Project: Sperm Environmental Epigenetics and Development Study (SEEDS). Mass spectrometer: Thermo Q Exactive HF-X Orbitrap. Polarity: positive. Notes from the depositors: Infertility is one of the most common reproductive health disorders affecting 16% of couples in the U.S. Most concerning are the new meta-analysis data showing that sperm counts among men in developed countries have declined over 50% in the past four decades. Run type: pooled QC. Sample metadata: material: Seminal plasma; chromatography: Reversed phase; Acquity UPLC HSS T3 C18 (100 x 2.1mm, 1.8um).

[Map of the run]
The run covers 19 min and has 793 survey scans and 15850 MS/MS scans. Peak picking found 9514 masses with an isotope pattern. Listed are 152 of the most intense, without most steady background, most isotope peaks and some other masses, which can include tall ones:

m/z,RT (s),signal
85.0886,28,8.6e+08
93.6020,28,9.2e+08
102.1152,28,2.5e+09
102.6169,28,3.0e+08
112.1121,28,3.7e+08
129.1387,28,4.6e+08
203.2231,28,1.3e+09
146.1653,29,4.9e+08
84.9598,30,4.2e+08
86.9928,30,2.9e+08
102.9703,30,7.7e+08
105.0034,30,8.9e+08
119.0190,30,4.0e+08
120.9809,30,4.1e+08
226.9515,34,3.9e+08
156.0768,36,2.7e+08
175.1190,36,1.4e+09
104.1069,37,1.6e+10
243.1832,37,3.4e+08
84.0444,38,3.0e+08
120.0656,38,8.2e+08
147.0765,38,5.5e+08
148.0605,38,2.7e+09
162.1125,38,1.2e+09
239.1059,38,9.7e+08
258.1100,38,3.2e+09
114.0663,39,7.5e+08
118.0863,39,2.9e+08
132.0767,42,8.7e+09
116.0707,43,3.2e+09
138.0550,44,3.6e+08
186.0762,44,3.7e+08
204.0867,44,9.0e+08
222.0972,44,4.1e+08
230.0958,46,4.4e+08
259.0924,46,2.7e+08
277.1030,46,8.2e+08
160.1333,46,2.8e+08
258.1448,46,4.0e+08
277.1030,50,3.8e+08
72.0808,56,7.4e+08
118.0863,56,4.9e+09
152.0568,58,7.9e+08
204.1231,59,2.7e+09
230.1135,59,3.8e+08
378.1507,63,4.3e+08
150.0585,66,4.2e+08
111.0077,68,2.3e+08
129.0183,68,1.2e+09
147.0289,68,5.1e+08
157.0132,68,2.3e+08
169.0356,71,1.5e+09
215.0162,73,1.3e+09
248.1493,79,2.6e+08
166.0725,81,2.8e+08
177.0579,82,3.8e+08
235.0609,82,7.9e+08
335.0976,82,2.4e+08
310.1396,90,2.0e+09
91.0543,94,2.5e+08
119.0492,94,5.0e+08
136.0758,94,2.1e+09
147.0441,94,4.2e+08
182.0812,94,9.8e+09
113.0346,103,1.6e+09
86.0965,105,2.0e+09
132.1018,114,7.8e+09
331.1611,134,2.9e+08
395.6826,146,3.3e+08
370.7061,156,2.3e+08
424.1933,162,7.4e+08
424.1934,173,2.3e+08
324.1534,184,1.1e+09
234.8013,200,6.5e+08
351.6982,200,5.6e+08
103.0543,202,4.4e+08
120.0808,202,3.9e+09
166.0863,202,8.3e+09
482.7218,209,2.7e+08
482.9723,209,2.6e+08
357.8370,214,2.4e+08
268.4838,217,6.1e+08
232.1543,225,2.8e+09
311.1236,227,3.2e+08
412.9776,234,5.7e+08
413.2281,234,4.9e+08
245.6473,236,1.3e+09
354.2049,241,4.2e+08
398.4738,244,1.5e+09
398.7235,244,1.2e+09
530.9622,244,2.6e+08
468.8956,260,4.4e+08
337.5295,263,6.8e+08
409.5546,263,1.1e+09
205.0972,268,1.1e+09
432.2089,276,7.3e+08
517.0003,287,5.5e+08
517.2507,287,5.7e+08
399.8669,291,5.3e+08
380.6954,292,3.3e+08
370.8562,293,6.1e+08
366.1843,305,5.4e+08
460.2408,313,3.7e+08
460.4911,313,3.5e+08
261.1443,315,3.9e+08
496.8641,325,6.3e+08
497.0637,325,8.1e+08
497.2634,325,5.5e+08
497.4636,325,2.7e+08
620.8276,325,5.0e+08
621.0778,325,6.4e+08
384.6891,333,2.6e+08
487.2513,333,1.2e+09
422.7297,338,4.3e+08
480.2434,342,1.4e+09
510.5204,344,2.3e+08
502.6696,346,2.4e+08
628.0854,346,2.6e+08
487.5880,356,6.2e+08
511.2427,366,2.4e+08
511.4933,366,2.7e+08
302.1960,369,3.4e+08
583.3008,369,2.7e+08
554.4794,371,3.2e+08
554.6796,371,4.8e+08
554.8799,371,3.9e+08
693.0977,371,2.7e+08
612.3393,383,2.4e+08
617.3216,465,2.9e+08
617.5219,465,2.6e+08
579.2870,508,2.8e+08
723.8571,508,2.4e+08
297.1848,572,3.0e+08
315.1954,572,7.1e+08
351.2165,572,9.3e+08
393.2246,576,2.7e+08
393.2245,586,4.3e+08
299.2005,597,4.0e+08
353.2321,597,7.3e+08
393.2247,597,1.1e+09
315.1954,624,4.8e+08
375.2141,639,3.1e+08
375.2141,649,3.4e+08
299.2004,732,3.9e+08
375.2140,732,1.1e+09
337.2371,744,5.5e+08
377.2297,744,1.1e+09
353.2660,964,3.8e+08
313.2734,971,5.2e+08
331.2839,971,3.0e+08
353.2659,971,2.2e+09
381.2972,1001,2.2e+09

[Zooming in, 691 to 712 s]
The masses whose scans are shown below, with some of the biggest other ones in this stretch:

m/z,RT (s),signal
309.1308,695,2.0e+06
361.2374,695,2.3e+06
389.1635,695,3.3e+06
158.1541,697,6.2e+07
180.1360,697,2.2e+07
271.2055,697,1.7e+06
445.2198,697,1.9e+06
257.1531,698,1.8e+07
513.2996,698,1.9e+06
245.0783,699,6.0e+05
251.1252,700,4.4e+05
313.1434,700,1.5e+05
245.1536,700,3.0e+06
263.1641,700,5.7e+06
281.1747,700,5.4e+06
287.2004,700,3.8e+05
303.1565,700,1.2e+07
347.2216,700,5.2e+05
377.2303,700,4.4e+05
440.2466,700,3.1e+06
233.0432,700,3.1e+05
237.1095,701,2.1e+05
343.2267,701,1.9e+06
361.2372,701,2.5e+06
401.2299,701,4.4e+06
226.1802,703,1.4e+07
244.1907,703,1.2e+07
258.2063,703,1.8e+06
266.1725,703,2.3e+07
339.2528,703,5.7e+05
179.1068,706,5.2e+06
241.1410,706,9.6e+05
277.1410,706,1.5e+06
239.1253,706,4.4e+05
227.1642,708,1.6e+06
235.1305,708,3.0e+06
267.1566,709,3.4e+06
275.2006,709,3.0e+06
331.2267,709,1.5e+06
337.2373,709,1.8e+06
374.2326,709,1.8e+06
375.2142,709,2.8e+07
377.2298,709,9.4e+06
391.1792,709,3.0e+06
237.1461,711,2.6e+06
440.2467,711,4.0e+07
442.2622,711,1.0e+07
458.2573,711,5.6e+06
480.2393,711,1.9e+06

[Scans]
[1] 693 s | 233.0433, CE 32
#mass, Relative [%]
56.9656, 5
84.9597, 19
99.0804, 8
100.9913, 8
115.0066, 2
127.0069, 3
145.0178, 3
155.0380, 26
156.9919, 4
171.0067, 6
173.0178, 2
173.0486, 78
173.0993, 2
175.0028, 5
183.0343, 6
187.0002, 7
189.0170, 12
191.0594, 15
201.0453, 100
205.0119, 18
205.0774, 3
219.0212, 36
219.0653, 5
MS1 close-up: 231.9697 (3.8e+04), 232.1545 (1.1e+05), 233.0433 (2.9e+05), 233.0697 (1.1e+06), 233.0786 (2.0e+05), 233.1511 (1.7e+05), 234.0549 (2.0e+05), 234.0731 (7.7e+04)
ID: Not annotated. The spectrum may be mixed.

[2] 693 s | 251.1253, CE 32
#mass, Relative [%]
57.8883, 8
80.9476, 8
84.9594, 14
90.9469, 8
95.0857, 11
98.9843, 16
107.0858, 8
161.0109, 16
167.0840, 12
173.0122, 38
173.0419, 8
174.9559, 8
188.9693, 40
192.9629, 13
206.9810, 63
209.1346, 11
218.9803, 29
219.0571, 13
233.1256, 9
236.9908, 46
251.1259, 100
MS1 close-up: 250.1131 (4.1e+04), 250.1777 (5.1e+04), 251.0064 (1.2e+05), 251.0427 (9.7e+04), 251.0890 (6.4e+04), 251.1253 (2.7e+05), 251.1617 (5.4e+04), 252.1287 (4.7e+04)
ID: Tentative composition C12H20NaO4+. Another ion of the same compound would help confirm this. Some main peaks are unassigned, so the spectrum may be mixed. The spectrum may be mixed.

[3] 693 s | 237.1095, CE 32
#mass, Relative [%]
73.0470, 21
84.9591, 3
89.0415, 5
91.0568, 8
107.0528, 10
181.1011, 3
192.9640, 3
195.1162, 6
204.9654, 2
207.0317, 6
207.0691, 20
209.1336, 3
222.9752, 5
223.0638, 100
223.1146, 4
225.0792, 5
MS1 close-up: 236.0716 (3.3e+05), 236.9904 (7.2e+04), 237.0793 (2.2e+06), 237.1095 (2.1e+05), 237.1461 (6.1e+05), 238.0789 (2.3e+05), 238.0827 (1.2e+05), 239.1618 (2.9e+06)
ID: Likely siloxane background ion. Confidence 0.95. The spectrum may be mixed.

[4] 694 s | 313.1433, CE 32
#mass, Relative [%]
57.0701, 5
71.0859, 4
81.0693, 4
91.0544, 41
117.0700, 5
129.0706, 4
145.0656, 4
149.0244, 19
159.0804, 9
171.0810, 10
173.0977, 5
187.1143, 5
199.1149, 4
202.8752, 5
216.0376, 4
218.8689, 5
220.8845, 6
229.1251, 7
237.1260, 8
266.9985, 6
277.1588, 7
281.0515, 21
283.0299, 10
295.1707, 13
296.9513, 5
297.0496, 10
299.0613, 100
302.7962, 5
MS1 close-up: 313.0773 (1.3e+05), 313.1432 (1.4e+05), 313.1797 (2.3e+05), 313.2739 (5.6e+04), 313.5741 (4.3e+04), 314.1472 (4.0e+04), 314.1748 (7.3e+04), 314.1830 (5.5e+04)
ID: By mass alone: 117.0700 C9H9+, 91.0544 C7H7+. Often a marker: 91.0544 (benzyl or tropylium); isomers are possible. The spectrum may be mixed.

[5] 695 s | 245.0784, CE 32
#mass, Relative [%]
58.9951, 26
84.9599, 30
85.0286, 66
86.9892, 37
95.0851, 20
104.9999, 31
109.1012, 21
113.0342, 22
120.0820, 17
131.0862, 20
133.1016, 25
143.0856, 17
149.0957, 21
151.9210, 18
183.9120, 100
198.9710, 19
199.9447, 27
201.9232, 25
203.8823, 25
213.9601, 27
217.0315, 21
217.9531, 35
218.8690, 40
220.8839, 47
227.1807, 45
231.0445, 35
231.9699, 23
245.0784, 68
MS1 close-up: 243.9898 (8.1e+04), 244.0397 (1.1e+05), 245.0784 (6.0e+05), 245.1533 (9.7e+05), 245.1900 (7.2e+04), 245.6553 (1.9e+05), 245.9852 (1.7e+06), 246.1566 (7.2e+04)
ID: By mass alone: 143.0856 C11H11+, 133.1016 C10H13+, 113.0342 C4H5N2O2+, 109.1012 C8H13+, 95.0851 C7H11+, 85.0286 C4H5O2+. The spectrum may be mixed.

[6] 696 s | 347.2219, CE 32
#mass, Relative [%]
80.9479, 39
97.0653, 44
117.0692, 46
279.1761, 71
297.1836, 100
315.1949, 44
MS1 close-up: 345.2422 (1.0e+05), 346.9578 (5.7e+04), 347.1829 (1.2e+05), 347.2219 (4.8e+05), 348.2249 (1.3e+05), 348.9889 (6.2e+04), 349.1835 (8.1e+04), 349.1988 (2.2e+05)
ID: Ion formula C21H31O4+; adduct and structure open. A better scan would help confirm this.

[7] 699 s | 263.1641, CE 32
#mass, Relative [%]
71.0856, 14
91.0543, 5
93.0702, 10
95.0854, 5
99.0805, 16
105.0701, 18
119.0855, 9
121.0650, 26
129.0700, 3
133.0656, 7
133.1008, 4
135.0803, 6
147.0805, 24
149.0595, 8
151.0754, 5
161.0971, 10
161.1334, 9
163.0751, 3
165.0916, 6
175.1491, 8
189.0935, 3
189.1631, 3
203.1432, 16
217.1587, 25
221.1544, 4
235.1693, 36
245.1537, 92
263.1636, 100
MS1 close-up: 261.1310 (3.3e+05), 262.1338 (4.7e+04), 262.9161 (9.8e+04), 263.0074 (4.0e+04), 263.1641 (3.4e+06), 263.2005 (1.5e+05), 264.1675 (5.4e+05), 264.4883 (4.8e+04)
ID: Ion formula C16H23O3+; adduct and structure open. Confidence 1.00.
Peaks:
  263.1636 = precursor
  245.1537 = C16H21O2+ (loss of H2O)
  235.1693 = C15H23O2+ (loss of CO)
  217.1587 = C15H21O+ (loss of CH2O2)
  203.1432 = C14H19O+ (loss of C2H4O2)
  175.1491 = C13H19+ (loss of C3H4O3)
  165.0916 = C10H13O2+ (loss of C6H10O)
  161.1334 = C12H17+
  161.0971 = C11H13O+
  151.0754 = C9H11O2+
  149.0595 = C9H9O2+
  147.0805 = C10H11O+
  135.0803 = C9H11O+
  133.1008 = C10H13+
  133.0656 = C9H9O+
  121.0650 = C8H9O+
  119.0855 = C9H11+
  105.0701 = C8H9+
  99.0805 = C6H11O+
  95.0854 = C7H11+
  93.0702 = C7H9+
  91.0543 = C7H7+
  71.0856 = C5H11+

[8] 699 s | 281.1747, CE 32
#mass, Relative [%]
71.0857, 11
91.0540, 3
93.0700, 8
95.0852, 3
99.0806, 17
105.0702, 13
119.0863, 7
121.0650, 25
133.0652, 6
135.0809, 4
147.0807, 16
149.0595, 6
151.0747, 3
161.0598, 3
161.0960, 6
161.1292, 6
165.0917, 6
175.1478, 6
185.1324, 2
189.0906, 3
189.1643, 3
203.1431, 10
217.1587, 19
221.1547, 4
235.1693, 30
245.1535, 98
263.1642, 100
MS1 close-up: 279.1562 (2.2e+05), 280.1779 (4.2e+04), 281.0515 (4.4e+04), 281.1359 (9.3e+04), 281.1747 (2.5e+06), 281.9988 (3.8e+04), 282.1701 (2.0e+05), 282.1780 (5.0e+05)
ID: Likely formula C16H24O4 ([M+H]+, ion C16H25O4+). Confidence 0.96.
Peaks:
  263.1642 = C16H23O3+ (loss of H2O)
  245.1535 = C16H21O2+ (loss of 2 H2O)
  235.1693 = C15H23O2+ (loss of CH2O2)
  217.1587 = C15H21O+ (loss of CH2O2 + H2O)
  203.1431 = C14H19O+ (loss of C2H6O3)
  175.1478 = C13H19+
  165.0917 = C10H13O2+
  161.0960 = C11H13O+
  149.0595 = C9H9O2+
  147.0807 = C10H11O+
  135.0809 = C9H11O+
  133.0652 = C9H9O+
  121.0650 = C8H9O+
  119.0863 = C9H11+
  105.0702 = C8H9+
  99.0806 = C6H11O+
  93.0700 = C7H9+
  71.0857 = C5H11+

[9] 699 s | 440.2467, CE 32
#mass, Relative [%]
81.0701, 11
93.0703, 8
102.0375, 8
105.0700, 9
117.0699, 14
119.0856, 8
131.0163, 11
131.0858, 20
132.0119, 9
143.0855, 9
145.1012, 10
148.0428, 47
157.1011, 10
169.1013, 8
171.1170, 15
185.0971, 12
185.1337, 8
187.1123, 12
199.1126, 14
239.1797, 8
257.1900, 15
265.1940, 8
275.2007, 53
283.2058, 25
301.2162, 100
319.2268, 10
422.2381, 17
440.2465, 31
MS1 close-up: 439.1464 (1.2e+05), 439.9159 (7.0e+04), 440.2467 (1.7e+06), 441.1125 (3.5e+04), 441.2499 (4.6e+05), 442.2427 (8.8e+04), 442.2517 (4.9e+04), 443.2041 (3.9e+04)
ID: Ion formula C23H38NO5S+; adduct and structure open. Confidence 0.99.
Peaks:
  440.2465 = precursor
  319.2268 = C20H31O3+
  301.2162 = C20H29O2+
  283.2058 = C20H27O+
  275.2007 = C18H27O2+
  257.1900 = C18H25O+
  239.1797 = C18H23+
  199.1126 = C14H15O+
  187.1123 = C13H15O+
  185.0971 = C13H13O+
  171.1170 = C13H15+
  169.1013 = C13H13+
  157.1011 = C12H13+
  148.0428 = C5H10NO2S+
  145.1012 = C11H13+
  143.0855 = C11H11+
  132.0119 = C4H6NO2S+
  131.0858 = C10H11+
  131.0163 = C5H7O2S+
  119.0856 = C9H11+
  117.0699 = C9H9+
  105.0700 = C8H9+
  102.0375 = C4H8NS+
  93.0703 = C7H9+
  81.0701 = C6H9+

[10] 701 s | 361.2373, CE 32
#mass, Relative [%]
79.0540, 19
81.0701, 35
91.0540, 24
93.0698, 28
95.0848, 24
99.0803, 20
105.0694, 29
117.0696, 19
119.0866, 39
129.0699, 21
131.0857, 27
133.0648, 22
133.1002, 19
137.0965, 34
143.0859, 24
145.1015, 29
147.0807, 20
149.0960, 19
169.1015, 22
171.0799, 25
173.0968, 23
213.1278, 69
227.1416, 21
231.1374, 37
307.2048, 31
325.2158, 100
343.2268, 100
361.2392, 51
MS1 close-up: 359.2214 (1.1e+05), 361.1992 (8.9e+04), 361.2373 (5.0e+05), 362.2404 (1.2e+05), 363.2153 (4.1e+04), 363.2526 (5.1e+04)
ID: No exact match. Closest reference: Prostaglandin A1, CCCCCC(O)C=CC1C=CC(=O)C1CCCCCCC(=O)O ([M+H-H2O]+ 319.2268), shifted by +42.0106 (+C2H2O). (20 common, 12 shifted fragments) Ion formula C22H33O4+. The scaffold is a hypothesis.
Peaks:
  361.2392 = precursor
  343.2268 = C22H31O3+ (loss of H2O)
  325.2158 = C22H29O2+ (loss of 2 H2O)
  231.1374 = C15H19O2+
  213.1278 = C15H17O+
  173.0968 = C12H13O+
  171.0799 = C12H11O+
  149.0960 = C10H13O+
  147.0807 = C10H11O+
  145.1015 = C11H13+
  143.0859 = C11H11+
  137.0965 = C9H13O+
  133.0648 = C9H9O+
  131.0857 = C10H11+
  129.0699 = C10H9+
  119.0866 = C9H11+
  117.0696 = C9H9+
  105.0694 = C8H9+
  99.0803 = C6H11O+
  95.0848 = C7H11+
  93.0698 = C7H9+
  91.0540 = C7H7+
  81.0701 = C6H9+
  79.0540 = C6H7+

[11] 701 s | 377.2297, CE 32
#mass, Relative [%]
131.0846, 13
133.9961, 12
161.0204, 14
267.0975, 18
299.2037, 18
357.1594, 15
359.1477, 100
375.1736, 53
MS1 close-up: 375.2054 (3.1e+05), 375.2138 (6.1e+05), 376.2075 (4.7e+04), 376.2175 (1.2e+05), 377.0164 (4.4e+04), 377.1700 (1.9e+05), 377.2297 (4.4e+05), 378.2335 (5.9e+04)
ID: Tentative composition C20H34NaO5+. Another ion of the same compound would help confirm this.

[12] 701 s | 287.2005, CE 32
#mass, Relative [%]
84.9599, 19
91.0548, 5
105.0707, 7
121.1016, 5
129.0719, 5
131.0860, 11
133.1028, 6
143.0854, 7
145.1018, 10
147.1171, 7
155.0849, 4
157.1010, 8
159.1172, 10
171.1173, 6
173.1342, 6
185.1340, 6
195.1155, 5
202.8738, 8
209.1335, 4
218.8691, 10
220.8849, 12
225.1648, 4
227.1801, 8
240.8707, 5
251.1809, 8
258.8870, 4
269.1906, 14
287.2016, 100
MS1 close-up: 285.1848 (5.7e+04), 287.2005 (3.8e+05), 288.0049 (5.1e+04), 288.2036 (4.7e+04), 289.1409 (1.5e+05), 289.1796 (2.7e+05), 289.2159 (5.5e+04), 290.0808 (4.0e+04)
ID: Ion formula C19H27O2+; adduct and structure open. Confidence 0.99.
Peaks:
  287.2016 = precursor
  269.1906 = C19H25O+ (loss of H2O)
  227.1801 = C17H23+ (loss of C2H4O2)
  225.1648 = C17H21+ (loss of C2H6O2)
  209.1335 = C16H17+
  171.1173 = C13H15+
  159.1172 = C12H15+
  157.1010 = C12H13+
  155.0849 = C12H11+
  147.1171 = C11H15+
  145.1018 = C11H13+
  143.0854 = C11H11+
  131.0860 = C10H11+
  121.1016 = C9H13+
  105.0707 = C8H9+
  91.0548 = C7H7+

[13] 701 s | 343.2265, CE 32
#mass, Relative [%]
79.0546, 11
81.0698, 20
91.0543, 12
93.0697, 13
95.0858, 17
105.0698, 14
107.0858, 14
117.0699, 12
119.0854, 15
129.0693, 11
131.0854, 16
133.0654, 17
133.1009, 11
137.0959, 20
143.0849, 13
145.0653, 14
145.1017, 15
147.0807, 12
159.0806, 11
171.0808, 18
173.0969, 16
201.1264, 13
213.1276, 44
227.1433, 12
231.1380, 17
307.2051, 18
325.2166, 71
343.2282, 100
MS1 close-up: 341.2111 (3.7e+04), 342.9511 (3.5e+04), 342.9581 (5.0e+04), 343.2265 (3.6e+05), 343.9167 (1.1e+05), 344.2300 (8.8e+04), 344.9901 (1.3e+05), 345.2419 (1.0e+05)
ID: Appears at about the same time as scan 10, whose fragments include this mass, so it may be a piece formed before the scan. Without that clue: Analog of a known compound (CCCCC=CC=CC1=C(C=CCCCCC(=O)O)CCC1=O); mass difference +26.0157, +C2H2. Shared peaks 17, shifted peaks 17. Formula C22H30O3, [M+H]+. The formula is firmer than the structure.
Peaks:
  343.2282 = precursor
  325.2166 = C22H29O2+ (loss of H2O)
  307.2051 = C22H27O+ (loss of 2 H2O)
  227.1433 = C16H19O+
  213.1276 = C15H17O+
  173.0969 = C12H13O+
  171.0808 = C12H11O+
  159.0806 = C11H11O+
  147.0807 = C10H11O+
  145.1017 = C11H13+
  145.0653 = C10H9O+
  143.0849 = C11H11+
  133.0654 = C9H9O+
  131.0854 = C10H11+
  129.0693 = C10H9+
  119.0854 = C9H11+
  117.0699 = C9H9+
  107.0858 = C8H11+
  105.0698 = C8H9+
  95.0858 = C7H11+
  93.0697 = C7H9+
  91.0543 = C7H7+
  81.0698 = C6H9+
  79.0546 = C6H7+

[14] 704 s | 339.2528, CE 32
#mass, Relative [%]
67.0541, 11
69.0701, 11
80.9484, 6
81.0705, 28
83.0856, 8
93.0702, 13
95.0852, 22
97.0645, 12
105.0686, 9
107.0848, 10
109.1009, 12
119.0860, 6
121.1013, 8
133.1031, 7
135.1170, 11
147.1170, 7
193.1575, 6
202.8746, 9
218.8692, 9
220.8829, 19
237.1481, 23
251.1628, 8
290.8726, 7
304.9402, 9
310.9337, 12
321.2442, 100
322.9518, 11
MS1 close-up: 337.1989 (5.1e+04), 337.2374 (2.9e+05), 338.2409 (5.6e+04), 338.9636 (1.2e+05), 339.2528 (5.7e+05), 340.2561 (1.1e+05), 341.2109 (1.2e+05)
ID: Likely formula C20H34O4 ([M+H]+, ion C20H35O4+). Confidence 0.95.
Peaks:
  237.1481 = C14H21O3+
  147.1170 = C11H15+
  135.1170 = C10H15+
  121.1013 = C9H13+
  119.0860 = C9H11+
  109.1009 = C8H13+
  107.0848 = C8H11+
  97.0645 = C6H9O+
  95.0852 = C7H11+
  93.0702 = C7H9+
  83.0856 = C6H11+
  81.0705 = C6H9+
  69.0701 = C5H9+
  67.0541 = C5H7+

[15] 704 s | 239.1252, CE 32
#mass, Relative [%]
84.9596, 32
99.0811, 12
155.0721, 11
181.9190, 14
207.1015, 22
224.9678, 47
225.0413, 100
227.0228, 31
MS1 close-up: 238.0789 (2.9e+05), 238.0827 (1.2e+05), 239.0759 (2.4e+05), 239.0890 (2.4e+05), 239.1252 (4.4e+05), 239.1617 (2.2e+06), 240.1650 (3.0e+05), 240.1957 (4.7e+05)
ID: Likely siloxane background ion. Confidence 0.95. The spectrum may be mixed.

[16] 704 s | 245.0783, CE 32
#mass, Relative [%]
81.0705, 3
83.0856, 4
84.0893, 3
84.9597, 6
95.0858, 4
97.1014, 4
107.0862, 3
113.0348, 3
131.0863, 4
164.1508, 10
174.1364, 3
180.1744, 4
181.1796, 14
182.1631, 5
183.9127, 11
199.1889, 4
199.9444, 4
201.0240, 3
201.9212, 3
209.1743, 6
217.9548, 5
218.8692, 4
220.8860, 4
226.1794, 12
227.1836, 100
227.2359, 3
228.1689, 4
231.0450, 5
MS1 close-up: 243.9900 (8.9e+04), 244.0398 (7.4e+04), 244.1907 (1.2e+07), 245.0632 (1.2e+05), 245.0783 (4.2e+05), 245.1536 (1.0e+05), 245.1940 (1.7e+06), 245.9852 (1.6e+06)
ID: Ion formula C12H14NaO4+; adduct and structure open. Another ion of the same compound would help confirm this. Some main peaks are unassigned, so the spectrum may be mixed. The spectrum may be mixed.

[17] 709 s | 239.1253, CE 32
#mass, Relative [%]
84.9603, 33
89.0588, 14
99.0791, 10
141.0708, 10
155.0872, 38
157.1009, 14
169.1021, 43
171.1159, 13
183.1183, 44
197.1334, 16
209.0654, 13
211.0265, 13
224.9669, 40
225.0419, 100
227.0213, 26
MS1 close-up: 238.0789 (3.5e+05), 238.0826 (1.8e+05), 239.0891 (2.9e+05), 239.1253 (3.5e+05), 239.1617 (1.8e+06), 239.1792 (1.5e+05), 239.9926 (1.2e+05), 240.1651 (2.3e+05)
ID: Likely siloxane background ion. A better scan would help confirm this. Confidence 0.93. The spectrum may be mixed.

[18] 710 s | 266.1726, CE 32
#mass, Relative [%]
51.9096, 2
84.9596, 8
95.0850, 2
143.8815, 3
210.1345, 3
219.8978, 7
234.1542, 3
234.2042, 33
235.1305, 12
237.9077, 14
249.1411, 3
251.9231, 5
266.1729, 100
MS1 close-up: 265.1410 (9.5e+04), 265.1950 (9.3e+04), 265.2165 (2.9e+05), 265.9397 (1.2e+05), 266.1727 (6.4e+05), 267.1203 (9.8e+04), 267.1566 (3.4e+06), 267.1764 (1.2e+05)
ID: Ion formula C13H25NNaO3+; adduct and structure open. Another ion of the same compound would help confirm this.

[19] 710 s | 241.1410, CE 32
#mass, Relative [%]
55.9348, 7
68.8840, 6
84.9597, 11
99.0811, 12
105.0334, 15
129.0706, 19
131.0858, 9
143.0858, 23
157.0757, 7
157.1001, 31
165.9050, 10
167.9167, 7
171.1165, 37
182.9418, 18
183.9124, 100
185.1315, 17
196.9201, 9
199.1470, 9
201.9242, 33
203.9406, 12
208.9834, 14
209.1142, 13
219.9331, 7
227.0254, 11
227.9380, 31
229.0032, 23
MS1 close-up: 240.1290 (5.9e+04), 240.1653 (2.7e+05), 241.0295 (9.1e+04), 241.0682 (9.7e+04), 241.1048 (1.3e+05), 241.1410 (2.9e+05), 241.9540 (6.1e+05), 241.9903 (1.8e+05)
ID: Unassigned. The spectrum may be mixed.

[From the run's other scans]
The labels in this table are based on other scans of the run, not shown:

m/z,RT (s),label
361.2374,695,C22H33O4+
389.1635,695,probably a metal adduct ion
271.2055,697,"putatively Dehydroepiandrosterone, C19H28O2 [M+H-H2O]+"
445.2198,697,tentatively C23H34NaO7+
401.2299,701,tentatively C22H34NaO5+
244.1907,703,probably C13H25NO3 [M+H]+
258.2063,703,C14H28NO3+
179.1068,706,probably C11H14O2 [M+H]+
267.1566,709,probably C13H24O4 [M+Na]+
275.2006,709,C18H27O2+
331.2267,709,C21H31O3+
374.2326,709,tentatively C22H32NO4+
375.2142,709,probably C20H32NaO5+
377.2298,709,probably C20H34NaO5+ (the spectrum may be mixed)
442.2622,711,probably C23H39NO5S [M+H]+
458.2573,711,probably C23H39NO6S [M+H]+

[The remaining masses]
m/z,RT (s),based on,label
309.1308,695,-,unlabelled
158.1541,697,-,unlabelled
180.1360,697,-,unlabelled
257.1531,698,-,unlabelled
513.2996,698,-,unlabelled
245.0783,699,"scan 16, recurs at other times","probably C12H14NaO4+ (the spectrum may be mixed) (perhaps background, or a peak's tail)"
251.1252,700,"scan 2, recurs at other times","tentatively C12H20NaO4+ (the spectrum may be mixed) (perhaps background, or a peak's tail)"
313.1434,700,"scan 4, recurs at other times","unlabelled (perhaps background, or a peak's tail)"
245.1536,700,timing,probably [M+H-2H2O]+ of the molecule that gives 281.1747 (C16H24O4)
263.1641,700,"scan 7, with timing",probably [M+H-H2O]+ of the molecule that gives 281.1747 (C16H24O4)
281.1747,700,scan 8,probably C16H24O4 [M+H]+
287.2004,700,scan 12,C19H27O2+
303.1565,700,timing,probably [M+Na]+ of the molecule that gives 281.1747 (C16H24O4)
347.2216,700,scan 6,probably C21H31O4+
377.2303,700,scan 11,tentatively C20H34NaO5+
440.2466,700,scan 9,C23H38NO5S+
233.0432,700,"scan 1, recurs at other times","unlabelled (perhaps background, or a peak's tail)"
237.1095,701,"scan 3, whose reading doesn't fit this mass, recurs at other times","unlabelled (perhaps background, or a peak's tail)"
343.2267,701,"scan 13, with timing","C22H31O3+, probably an in-source fragment of the molecule that gives 361.2372 (C22H33O4+)"
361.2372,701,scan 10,C22H33O4+
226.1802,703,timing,probably [M+H-H2O]+ of the molecule that gives 244.1907 (C13H25NO3)
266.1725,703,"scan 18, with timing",probably [M+Na]+ of the molecule that gives 244.1907 (C13H25NO3)
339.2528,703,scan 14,probably C20H34O4 [M+H]+
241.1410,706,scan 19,unlabelled
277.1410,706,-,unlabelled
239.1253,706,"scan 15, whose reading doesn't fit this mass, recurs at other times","unlabelled (perhaps background, or a peak's tail)"
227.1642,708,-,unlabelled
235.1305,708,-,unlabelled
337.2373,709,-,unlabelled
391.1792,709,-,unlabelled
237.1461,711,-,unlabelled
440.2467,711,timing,probably [M+H-H2O]+ of the molecule that gives 458.2573 (C23H39NO6S)
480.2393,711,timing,probably [M+Na]+ of the molecule that gives 458.2573 (C23H39NO6S)

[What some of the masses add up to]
- At 700 s, 4 masses probably come from one molecule, C16H24O4: 281.1747 [M+H]+, 303.1565 [M+Na]+, 263.1641 [M+H-H2O]+ and 245.1536 [M+H-2H2O]+.
- At 703 s, 3 masses probably come from one molecule, C13H25NO3: 244.1907 [M+H]+, 266.1725 [M+Na]+ and 226.1802 [M+H-H2O]+.
- At 711 s, 3 masses probably come from one molecule, C23H39NO6S: 458.2573 [M+H]+, 480.2393 [M+Na]+ and 440.2467 [M+H-H2O]+.